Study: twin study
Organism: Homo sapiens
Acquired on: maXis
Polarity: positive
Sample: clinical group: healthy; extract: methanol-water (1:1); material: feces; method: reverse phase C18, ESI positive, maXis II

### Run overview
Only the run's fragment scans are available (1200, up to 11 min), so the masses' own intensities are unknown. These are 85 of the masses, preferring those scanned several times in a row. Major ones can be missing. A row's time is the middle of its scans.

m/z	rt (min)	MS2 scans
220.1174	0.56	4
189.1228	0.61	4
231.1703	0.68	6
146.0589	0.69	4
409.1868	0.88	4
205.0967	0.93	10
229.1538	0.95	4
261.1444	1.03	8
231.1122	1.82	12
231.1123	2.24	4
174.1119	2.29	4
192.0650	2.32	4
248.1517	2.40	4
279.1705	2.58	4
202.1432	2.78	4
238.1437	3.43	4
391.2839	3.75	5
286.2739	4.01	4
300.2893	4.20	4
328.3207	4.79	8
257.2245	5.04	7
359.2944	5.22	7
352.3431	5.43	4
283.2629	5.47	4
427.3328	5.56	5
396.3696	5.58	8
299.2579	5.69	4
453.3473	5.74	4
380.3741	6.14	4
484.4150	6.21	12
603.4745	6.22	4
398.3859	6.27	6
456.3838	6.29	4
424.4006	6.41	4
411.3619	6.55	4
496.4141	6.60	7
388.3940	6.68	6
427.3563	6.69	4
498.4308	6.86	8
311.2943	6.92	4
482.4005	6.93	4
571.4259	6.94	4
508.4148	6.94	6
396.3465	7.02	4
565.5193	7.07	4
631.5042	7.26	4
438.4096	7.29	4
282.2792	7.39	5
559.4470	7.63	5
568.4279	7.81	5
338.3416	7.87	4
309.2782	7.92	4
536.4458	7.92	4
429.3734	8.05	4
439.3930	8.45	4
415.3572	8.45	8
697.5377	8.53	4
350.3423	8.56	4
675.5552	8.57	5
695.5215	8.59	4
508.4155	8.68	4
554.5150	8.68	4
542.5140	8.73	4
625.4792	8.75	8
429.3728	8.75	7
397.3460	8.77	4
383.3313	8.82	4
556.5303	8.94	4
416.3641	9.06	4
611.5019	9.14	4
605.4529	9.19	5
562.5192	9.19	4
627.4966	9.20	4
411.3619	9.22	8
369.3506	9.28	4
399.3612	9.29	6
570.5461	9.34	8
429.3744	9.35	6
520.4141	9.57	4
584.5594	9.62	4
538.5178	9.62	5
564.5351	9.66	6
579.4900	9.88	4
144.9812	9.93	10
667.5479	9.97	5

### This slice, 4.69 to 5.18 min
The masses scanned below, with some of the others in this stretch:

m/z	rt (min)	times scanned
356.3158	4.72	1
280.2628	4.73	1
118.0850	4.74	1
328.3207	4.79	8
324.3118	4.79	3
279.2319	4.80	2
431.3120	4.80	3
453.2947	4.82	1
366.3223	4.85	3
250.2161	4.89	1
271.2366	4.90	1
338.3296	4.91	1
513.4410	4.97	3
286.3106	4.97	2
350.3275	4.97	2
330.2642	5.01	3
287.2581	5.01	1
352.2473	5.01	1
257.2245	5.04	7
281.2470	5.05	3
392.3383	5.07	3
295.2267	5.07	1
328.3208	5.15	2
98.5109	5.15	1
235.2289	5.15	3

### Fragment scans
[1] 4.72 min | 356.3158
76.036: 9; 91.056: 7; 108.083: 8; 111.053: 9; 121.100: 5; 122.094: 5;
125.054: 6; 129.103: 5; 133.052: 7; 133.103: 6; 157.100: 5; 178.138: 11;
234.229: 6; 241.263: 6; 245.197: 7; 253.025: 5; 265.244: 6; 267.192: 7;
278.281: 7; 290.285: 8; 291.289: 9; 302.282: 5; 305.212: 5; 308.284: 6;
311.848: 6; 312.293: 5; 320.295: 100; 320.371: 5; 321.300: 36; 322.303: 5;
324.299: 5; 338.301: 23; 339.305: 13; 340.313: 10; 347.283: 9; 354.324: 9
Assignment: Tentative composition C21H42NO3+.

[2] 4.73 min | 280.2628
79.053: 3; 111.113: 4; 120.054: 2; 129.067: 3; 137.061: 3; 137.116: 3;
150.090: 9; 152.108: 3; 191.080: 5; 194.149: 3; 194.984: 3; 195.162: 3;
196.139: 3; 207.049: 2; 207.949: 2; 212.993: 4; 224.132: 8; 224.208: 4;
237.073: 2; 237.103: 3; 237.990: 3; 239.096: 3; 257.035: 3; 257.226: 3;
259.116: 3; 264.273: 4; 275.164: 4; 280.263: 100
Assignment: Tentative composition C18H34NO+.

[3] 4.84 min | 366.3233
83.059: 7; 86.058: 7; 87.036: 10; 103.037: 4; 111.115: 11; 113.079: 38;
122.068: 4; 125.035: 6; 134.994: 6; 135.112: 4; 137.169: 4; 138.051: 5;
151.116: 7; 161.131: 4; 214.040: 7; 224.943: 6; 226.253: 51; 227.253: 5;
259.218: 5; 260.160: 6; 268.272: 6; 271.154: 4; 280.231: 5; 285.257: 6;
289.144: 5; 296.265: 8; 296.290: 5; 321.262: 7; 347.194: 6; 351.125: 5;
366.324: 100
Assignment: Fragments with one fitting formula: 161.131 C12H17+, 111.115 C8H15+, 83.059 C4H7N2+.

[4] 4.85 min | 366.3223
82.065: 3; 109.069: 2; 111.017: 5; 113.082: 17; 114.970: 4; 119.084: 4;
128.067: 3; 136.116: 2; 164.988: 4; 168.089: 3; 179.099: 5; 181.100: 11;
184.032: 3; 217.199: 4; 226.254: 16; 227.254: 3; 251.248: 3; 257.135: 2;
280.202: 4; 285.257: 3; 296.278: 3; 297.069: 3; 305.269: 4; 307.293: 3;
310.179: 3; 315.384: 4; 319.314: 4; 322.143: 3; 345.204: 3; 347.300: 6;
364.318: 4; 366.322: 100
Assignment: Fragments with one fitting formula: 111.017 C4H3N2O2+, 82.065 C5H8N+.

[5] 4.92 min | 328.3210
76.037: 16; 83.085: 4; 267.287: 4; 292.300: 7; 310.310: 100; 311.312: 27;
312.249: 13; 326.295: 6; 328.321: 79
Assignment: Ion C20H42NO2+, likely [M+H]+ of C20H41NO2; structure open. Estimated probability 0.78.
Candidates for C20H41NO2 [M+H]+, with the chance of each:
- N,N-Dimethylsphingosine, CCCCCCCCCCCCCC=CC(O)C(CO)N(C)C, p=0.10
- not listed, p=0.90

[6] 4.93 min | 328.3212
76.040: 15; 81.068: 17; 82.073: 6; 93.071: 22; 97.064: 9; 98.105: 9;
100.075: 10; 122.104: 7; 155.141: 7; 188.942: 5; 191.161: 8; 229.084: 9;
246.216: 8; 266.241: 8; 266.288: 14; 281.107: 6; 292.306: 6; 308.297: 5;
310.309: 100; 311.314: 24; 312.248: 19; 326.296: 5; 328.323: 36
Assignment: Tentative composition C20H42NO2+.

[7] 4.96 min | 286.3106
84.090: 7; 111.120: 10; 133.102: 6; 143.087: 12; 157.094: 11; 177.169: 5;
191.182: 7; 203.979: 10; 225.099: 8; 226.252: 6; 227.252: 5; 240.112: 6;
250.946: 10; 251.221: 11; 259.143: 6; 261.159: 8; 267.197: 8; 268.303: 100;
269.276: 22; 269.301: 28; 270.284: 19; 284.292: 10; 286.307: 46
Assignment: Ion formula C18H40NO+; adduct and structure open.

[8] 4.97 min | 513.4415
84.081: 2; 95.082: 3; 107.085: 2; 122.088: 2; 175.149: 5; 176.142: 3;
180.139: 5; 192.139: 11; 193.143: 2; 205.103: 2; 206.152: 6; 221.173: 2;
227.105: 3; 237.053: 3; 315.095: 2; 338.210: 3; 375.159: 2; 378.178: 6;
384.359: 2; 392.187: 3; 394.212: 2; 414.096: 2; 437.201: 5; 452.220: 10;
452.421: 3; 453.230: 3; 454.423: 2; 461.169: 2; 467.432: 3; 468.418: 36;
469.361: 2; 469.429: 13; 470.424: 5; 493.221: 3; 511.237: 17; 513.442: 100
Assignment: Mass differences fit CH3NO to 468.418. Fragments with one fitting formula: 107.085 C8H11+, 84.081 C5H10N+.

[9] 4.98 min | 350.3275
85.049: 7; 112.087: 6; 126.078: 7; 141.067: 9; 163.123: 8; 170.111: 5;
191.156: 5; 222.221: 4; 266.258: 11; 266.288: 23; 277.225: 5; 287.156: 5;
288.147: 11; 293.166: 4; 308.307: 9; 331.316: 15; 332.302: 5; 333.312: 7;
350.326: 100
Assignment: Ion C20H40N5+, likely [M+H]+ of C20H39N5; structure open.

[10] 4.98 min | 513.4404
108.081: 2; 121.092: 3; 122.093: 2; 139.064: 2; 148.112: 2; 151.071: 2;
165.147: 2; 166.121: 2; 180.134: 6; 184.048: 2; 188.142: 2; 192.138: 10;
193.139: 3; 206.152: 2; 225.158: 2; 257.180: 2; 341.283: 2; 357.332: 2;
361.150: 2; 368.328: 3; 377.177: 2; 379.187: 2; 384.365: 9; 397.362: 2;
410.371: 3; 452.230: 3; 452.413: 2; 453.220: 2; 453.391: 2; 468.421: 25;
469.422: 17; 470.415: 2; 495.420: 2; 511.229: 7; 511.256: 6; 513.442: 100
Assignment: Fragments with one fitting formula: 148.112 C10H14N+.

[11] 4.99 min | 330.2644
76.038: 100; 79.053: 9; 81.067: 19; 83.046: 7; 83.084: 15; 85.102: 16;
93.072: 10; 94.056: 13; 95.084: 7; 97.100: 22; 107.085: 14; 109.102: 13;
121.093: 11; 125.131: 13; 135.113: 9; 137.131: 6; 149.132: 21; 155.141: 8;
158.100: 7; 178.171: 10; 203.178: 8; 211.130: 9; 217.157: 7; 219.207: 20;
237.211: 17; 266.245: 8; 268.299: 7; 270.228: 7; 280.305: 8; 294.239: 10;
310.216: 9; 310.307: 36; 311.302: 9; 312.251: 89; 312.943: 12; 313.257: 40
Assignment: [M+H]+ of C18H35NO4; a weak lead is 3-hydroxyhexadecanoyl glycine, CCCCCCCCCCCCCC(O)CC(=O)NCC(=O)O or something close to it. Estimated probability 0.58.
Candidates for C18H35NO4 [M+H]+, with the chance of each:
- 3-hydroxyhexadecanoyl glycine, CCCCCCCCCCCCCC(O)CC(=O)NCC(=O)O, p=0.16
- not listed, p=0.84

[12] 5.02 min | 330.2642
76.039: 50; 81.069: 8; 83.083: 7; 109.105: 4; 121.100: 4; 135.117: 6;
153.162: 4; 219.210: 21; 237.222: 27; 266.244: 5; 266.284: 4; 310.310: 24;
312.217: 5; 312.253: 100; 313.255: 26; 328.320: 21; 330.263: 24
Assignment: Ion formula C18H36NO4+; adduct and structure open. This scan alone may not settle the call.

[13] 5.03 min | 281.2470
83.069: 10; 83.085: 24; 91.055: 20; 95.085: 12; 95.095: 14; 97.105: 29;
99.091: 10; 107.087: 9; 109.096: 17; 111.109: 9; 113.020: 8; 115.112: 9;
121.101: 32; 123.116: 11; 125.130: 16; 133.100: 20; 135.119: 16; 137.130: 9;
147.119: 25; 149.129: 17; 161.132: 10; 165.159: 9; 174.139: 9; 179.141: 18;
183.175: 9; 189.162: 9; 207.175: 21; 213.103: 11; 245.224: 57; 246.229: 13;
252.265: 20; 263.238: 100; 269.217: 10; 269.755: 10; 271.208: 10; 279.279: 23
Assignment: Ion formula C18H33O2+; adduct and structure open.

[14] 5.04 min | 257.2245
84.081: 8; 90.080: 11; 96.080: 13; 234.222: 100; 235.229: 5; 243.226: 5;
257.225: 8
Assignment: Not annotated.

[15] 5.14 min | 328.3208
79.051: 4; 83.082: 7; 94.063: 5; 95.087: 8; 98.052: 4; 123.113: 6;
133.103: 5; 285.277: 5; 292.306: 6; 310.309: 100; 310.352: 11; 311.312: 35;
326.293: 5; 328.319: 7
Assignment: Ion C20H42NO2+, likely [M+H]+ of C20H41NO2; structure open. Estimated probability 0.76.
Candidates for C20H41NO2 [M+H]+, with the chance of each:
- N,N-Dimethylsphingosine, CCCCCCCCCCCCCC=CC(O)C(CO)N(C)C, p=0.14
- not listed, p=0.86

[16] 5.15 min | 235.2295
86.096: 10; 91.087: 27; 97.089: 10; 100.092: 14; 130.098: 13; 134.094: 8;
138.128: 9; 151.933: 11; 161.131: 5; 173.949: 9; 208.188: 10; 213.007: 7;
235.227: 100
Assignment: Unassigned.

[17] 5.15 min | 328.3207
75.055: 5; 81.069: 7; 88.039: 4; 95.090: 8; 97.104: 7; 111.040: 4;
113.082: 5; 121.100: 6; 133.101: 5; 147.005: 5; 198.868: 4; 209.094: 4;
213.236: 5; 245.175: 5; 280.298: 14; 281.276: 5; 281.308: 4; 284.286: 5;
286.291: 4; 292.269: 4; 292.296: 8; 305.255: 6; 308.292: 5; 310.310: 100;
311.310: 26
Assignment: Ion C20H42NO2+, likely [M+H]+ of C20H41NO2; structure open. Estimated probability 0.78.

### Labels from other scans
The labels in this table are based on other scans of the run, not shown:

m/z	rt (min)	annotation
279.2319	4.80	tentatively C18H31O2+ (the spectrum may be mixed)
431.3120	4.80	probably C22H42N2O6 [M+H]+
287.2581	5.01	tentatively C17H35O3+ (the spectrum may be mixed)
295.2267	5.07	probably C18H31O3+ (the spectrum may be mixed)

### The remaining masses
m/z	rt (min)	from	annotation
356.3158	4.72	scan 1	tentatively C21H42NO3+
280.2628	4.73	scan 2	tentatively C18H34NO+
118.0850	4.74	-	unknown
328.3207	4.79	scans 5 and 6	probably C20H41NO2 [M+H]+
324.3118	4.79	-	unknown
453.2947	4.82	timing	probably [M+Na]+ of the molecule that gives 431.3120 (C22H42N2O6)
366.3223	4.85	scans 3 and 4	unknown
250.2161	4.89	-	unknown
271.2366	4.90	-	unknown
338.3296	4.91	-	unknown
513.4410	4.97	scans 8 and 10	unknown
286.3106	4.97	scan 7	probably C18H40NO+
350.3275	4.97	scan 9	probably C20H39N5 [M+H]+
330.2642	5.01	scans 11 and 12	tentatively 3-hydroxyhexadecanoyl glycine or an isomer, C18H35NO4 [M+H]+
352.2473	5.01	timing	probably [M+Na]+ of the molecule that gives 330.2642 (tentatively 3-hydroxyhexadecanoyl glycine or an isomer)
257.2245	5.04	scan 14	unknown
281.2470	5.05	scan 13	probably C18H33O2+
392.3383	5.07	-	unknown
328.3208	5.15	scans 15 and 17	probably C20H41NO2 [M+H]+
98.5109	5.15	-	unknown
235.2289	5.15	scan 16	unknown

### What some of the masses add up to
- At 4.80 min, 2 masses probably come from one molecule, C22H42N2O6: 431.3120 [M+H]+ and 453.2947 [M+Na]+.
- At 5.01 min, 2 masses probably come from one molecule, tentatively 3-hydroxyhexadecanoyl glycine or an isomer (C18H35NO4): 330.2642 [M+H]+ and 352.2473 [M+Na]+.